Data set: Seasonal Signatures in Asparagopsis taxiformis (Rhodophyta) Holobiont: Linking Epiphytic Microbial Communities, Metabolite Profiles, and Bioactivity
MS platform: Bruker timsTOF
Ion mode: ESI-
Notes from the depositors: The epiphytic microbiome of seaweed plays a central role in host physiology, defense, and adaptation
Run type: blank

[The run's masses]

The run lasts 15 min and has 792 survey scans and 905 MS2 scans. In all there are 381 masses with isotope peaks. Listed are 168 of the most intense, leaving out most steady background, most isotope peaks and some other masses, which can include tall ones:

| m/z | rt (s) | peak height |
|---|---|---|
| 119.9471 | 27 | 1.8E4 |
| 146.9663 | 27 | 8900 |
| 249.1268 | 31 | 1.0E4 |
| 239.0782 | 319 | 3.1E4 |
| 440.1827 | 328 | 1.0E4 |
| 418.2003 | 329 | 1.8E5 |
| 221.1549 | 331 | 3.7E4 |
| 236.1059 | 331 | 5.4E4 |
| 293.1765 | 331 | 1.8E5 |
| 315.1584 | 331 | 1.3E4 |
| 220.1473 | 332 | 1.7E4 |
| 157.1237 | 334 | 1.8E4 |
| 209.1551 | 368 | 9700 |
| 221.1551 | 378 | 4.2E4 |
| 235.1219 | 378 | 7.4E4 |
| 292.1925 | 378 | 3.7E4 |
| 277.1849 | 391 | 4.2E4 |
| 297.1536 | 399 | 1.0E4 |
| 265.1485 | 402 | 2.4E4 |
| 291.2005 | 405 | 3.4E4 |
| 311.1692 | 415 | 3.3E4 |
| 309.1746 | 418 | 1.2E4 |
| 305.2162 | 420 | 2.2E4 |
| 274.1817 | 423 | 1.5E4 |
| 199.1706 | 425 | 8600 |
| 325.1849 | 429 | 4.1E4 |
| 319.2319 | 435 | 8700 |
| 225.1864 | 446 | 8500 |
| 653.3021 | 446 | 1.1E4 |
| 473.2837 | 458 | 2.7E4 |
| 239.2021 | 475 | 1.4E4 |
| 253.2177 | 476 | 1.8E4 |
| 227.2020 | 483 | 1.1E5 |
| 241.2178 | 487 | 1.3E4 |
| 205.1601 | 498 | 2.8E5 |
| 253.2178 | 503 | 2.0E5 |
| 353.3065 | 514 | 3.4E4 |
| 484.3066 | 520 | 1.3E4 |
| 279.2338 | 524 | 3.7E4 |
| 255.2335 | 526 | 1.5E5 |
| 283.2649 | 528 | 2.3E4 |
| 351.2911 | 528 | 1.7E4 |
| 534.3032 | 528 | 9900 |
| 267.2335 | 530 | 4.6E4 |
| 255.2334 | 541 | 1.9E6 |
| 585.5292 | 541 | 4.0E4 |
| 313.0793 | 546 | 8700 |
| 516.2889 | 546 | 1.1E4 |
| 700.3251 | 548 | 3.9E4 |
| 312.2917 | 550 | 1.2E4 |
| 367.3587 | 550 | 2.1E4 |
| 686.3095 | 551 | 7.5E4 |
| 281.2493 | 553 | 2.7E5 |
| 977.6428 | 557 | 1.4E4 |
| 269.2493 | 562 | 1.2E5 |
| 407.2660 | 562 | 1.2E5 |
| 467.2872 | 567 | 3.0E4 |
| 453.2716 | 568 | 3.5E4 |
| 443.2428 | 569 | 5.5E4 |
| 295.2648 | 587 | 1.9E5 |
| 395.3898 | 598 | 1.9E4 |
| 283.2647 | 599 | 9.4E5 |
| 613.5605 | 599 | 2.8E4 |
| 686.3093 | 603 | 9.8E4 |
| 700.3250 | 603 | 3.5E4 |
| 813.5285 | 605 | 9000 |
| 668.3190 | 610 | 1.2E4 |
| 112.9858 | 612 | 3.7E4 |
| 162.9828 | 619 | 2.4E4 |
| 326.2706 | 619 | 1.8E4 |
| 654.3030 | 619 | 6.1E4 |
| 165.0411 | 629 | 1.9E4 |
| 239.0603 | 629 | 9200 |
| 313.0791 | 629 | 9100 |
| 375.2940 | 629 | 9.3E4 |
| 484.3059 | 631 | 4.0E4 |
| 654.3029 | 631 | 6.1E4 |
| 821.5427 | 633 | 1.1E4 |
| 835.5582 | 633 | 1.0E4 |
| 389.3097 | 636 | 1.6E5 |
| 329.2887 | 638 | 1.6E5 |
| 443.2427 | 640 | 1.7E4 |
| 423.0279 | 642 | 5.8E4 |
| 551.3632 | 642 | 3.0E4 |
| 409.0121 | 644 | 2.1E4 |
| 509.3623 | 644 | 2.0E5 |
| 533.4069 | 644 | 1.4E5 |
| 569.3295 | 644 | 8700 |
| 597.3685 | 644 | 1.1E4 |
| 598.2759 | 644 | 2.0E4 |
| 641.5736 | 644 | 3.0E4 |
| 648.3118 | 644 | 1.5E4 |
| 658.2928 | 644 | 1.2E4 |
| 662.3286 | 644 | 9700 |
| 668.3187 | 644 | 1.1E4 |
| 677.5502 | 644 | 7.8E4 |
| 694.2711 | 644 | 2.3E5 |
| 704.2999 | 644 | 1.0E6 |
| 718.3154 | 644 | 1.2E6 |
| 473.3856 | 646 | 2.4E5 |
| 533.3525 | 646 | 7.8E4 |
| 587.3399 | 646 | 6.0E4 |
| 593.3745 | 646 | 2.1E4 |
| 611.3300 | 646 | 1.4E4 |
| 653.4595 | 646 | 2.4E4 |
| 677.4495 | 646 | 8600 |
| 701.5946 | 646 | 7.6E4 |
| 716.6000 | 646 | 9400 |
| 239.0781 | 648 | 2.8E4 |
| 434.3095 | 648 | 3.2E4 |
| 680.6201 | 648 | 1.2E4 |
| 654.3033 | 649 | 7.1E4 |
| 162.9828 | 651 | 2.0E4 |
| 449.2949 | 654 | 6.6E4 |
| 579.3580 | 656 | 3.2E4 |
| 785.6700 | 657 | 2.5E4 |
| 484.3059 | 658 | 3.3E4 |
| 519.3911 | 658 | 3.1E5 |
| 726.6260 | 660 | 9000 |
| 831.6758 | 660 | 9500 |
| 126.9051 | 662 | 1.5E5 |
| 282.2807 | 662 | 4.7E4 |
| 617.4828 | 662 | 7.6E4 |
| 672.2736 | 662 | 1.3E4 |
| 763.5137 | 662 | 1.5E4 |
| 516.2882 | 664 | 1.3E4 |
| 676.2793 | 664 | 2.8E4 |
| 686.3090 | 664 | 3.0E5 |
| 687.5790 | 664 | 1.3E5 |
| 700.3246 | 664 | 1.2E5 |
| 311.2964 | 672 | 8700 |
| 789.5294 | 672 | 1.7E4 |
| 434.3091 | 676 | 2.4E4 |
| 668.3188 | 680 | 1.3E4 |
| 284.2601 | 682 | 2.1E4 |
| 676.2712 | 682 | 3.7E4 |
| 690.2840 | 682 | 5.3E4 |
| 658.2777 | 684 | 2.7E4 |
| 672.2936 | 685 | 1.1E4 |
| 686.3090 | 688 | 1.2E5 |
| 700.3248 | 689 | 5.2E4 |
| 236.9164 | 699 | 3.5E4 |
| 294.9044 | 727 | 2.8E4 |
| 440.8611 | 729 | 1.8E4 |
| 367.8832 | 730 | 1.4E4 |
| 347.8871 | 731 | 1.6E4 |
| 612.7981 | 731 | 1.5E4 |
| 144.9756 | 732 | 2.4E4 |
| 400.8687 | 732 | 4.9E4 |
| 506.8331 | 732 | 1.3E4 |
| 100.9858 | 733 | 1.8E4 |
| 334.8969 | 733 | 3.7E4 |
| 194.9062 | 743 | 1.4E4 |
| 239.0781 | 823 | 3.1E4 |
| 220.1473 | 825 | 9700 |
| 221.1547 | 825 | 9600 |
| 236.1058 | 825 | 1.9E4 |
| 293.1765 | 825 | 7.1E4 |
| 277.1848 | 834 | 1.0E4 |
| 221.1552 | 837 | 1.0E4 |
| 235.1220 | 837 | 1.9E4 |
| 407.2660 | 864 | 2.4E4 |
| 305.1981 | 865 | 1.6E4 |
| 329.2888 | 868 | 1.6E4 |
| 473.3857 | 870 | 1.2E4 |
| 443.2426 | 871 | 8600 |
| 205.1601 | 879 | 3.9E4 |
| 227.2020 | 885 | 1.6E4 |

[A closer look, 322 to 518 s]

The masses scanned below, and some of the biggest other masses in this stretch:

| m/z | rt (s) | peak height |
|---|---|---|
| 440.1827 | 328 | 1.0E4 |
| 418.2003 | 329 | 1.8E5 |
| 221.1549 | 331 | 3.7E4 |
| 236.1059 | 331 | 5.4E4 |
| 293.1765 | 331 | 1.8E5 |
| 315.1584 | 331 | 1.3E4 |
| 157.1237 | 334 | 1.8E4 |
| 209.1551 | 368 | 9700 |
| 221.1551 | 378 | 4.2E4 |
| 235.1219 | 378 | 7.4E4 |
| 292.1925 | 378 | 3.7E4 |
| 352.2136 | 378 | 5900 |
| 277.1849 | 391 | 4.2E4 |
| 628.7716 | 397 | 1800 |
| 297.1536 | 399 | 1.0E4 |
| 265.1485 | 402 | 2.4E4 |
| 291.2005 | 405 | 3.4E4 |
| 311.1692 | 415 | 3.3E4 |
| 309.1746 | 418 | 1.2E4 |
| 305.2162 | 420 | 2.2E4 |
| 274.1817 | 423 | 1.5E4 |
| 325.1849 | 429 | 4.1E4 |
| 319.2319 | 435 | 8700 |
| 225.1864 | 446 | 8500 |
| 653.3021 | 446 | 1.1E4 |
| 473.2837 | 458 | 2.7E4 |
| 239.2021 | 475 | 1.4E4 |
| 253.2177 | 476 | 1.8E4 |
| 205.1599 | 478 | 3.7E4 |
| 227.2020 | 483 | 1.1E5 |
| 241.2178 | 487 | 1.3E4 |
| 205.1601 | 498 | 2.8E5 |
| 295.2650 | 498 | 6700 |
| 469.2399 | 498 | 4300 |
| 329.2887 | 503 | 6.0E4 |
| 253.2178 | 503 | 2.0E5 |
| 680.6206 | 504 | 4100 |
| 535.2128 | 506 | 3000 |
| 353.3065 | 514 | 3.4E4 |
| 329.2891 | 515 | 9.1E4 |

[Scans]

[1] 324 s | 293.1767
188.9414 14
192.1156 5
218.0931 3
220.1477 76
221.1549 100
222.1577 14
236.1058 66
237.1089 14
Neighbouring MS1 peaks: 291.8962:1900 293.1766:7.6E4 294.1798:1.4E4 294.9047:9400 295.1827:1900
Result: [M-H]- of C17H26O4; a weak lead is CC(C)(C)C1=CC(O)(CCC(=O)O)C=C(C(C)(C)C)C1=O or something close to it.
Fragment ions: 220.1477 = C14H20O2-• | 221.1549 = C14H21O2- | 236.1058 = C13H16O4-•
Chance of each structure for C17H26O4 [M-H]-: CC(C)(C)C1=CC(O)(CCC(=O)O)C=C(C(C)(C)C)C1=O, p=0.44 | 2-(3,5-ditert-butyl-4-hydroxyphenoxy)propanoic acid, CC(Oc1cc(C(C)(C)C)c(O)c(C(C)(C)C)c1)C(=O)O, p=0.10 | none of these, p=0.46

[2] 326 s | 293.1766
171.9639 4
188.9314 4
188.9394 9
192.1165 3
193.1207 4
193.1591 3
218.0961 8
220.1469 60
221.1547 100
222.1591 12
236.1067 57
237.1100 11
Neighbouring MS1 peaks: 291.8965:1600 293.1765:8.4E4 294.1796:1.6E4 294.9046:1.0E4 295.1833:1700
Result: The ion is C17H25O4-. A better scan would help confirm this.
Fragment ions: 220.1469 = C14H20O2-• | 221.1547 = C14H21O2-

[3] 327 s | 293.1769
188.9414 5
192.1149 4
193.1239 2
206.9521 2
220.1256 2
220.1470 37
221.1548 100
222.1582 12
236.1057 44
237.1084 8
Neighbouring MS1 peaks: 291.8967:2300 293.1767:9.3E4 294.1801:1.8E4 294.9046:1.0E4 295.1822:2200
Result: [M-H]- of C17H26O4; a weak lead is CC(C)(C)C1=CC(O)(CCC(=O)O)C=C(C(C)(C)C)C1=O or something close to it.
Fragment ions: 220.1470 = C14H20O2-• | 221.1548 = C14H21O2- | 236.1057 = C13H16O4-•
Chance of each structure for C17H26O4 [M-H]-: CC(C)(C)C1=CC(O)(CCC(=O)O)C=C(C(C)(C)C)C1=O, p=0.44 | 2-(3,5-ditert-butyl-4-hydroxyphenoxy)propanoic acid, CC(Oc1cc(C(C)(C)C)c(O)c(C(C)(C)C)c1)C(=O)O, p=0.10 | none of these, p=0.46

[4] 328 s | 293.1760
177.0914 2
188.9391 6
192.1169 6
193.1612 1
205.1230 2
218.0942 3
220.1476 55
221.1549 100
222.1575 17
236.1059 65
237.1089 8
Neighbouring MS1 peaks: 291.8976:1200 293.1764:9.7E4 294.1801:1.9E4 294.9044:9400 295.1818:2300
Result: The ion is C17H25O4-.
Fragment ions: 220.1476 = C14H20O2-• | 221.1549 = C14H21O2- | 236.1059 = C13H16O4-•

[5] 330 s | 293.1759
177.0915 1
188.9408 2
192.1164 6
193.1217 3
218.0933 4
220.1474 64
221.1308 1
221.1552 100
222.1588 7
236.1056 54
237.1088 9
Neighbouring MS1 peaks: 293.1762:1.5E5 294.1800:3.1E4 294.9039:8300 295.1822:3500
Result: The ion is C17H25O4-.
Fragment ions: 220.1474 = C14H20O2-• | 221.1552 = C14H21O2- | 236.1056 = C13H16O4-•

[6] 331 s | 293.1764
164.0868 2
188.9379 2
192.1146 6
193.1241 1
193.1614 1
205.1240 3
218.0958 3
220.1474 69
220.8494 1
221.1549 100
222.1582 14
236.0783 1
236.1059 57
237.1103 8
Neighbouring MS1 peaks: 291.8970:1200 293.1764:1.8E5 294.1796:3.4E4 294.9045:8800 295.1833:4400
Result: The ion is C17H25O4-.
Fragment ions: 220.1474 = C14H20O2-• | 221.1549 = C14H21O2- | 236.1059 = C13H16O4-•

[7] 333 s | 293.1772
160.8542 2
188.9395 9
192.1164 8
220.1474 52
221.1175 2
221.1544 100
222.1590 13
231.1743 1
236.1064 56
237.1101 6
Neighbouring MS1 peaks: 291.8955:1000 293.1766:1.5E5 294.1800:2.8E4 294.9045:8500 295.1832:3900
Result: [M-H]- of C17H26O4; a weak lead is CC(C)(C)C1=CC(O)(CCC(=O)O)C=C(C(C)(C)C)C1=O or something close to it.
Fragment ions: 220.1474 = C14H20O2-• | 221.1544 = C14H21O2- | 236.1064 = C13H16O4-•
Chance of each structure for C17H26O4 [M-H]-: CC(C)(C)C1=CC(O)(CCC(=O)O)C=C(C(C)(C)C)C1=O, p=0.44 | 2-(3,5-ditert-butyl-4-hydroxyphenoxy)propanoic acid, CC(Oc1cc(C(C)(C)C)c(O)c(C(C)(C)C)c1)C(=O)O, p=0.10 | none of these, p=0.46

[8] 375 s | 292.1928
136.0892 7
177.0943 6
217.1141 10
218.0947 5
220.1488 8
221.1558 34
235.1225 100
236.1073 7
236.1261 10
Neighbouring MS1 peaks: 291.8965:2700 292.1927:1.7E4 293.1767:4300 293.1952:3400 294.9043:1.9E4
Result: C17H26NO3-; most likely C17H27NO3 as [M-H]-. No structure assigned.
Fragment ions: 235.1225 = C13H17NO3-•

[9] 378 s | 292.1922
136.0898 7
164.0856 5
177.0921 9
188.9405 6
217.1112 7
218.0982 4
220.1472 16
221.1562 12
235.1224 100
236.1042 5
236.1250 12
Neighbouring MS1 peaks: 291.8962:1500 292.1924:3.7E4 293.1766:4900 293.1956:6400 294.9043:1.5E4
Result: C17H26NO3-; most likely C17H27NO3 as [M-H]-. No structure assigned.
Fragment ions: 177.0921 = C11H13O2- | 220.1472 = C14H20O2-• | 235.1224 = C13H17NO3-•

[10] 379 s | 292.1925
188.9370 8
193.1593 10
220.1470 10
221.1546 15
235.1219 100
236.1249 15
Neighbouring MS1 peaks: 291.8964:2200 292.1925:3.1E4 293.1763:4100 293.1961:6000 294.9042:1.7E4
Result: C17H26NO3-; most likely C17H27NO3 as [M-H]-. No structure assigned.
Fragment ions: 193.1593 = C13H21O- | 220.1470 = C14H20O2-• | 221.1546 = C14H21O2- | 235.1219 = C13H17NO3-•

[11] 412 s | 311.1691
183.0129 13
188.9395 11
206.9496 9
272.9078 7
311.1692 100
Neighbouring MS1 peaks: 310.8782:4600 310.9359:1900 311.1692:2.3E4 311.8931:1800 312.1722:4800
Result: The ion is C17H27O3S-. A better scan would help confirm this.

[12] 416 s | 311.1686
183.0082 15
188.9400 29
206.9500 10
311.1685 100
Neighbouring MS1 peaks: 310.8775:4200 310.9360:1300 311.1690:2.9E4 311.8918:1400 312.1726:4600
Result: Tentative composition C17H27O3S-. A better scan would help confirm this.

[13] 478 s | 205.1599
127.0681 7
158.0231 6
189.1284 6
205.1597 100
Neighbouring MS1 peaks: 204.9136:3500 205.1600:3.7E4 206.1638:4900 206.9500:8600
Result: C14H21O-; most likely C14H22O as [M-H]-. No structure assigned.

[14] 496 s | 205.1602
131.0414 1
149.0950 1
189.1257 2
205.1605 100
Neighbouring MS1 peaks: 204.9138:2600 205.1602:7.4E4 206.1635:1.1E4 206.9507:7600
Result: C14H21O-; most likely C14H22O as [M-H]-. No structure assigned.

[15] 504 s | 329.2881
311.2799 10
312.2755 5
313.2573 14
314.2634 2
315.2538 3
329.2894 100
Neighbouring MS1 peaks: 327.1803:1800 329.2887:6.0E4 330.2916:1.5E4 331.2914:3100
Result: Tentative composition C20H41OS-. A better scan would help confirm this.

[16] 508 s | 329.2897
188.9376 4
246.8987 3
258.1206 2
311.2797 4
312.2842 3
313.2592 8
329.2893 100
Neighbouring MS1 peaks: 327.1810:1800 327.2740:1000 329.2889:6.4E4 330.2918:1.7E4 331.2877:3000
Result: Tentative composition C20H41OS-. A better scan would help confirm this.

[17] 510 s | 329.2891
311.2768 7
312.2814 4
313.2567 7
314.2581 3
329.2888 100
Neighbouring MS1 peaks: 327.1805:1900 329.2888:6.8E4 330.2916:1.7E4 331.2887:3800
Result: Tentative composition C20H41OS-. A better scan would help confirm this.
Fragment ions: 311.2768 = C20H39S- | 313.2567 = C19H37OS- | 329.2888 = precursor

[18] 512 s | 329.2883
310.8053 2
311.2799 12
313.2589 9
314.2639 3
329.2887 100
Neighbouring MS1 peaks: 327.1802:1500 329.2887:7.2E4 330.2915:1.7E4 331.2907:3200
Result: Tentative composition C20H41OS-. A better scan would help confirm this.

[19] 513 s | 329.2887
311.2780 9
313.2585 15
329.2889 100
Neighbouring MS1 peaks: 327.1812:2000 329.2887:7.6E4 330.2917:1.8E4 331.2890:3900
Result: Tentative composition C20H41OS-. A better scan would help confirm this.
Fragment ions: 311.2780 = C20H39S- | 313.2585 = C19H37OS- | 329.2889 = precursor

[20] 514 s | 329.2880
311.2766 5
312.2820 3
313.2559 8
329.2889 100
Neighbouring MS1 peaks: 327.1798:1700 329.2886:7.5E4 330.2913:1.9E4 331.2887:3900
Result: Tentative composition C20H41OS-. A better scan would help confirm this.
Fragment ions: 313.2559 = C19H37OS- | 329.2889 = precursor

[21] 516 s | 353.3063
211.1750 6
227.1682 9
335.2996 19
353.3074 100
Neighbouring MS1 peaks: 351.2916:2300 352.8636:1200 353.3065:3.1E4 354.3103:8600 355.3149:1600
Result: C22H41O3-; most likely C22H42O3 as [M-H]-. No structure assigned.

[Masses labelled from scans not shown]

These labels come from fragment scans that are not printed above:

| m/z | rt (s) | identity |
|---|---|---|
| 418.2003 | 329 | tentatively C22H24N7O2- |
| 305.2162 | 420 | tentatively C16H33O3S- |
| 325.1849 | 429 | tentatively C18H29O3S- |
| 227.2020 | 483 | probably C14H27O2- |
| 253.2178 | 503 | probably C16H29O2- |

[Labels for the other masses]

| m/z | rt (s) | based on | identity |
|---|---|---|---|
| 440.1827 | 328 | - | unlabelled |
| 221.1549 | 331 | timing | probably an in-source fragment of the molecule that gives 293.1765 (tentatively CC(C)(C)C1=CC(O)(CCC(=O)O)C=C(C(C)(C)C)C1=O or an isomer), usually a lab contaminant |
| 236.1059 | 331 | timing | probably an in-source fragment of the molecule that gives 293.1765 (tentatively CC(C)(C)C1=CC(O)(CCC(=O)O)C=C(C(C)(C)C)C1=O or an isomer), usually a lab contaminant |
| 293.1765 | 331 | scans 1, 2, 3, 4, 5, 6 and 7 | tentatively CC(C)(C)C1=CC(O)(CCC(=O)O)C=C(C(C)(C)C)C1=O or an isomer, C17H26O4 [M-H]-, usually a lab contaminant |
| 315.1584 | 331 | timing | probably [M+Na-2H]- of the molecule that gives 293.1765 (tentatively CC(C)(C)C1=CC(O)(CCC(=O)O)C=C(C(C)(C)C)C1=O or an isomer), usually a lab contaminant |
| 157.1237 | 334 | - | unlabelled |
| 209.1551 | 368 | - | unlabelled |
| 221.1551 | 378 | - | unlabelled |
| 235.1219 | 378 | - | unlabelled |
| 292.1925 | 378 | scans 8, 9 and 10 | probably C17H27NO3 [M-H]- |
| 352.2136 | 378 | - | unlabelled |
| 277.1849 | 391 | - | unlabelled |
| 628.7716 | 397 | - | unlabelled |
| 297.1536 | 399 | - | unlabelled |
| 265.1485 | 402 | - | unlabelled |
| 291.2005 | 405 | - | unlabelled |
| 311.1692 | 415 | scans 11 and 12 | probably C17H27O3S- |
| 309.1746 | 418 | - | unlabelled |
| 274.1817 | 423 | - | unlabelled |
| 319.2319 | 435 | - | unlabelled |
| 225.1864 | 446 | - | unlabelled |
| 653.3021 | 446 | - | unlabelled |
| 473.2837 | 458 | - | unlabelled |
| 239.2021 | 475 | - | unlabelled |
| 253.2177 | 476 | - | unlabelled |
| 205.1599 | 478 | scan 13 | probably C14H22O [M-H]- |
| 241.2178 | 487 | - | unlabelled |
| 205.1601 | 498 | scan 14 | probably C14H22O [M-H]- |
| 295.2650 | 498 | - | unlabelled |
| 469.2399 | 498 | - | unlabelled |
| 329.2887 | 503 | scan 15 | tentatively C20H41OS- |
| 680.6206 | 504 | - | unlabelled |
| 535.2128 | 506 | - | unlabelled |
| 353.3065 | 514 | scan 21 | probably C22H42O3 [M-H]- |
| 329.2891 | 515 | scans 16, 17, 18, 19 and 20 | tentatively C20H41OS- |

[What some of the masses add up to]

- At 331 s, 4 masses probably come from one molecule, tentatively CC(C)(C)C1=CC(O)(CCC(=O)O)C=C(C(C)(C)C)C1=O or an isomer (C17H26O4), usually a lab contaminant: 293.1765 [M-H]-, 315.1584 [M+Na-2H]-, 221.1549 fragment and 236.1059 fragment.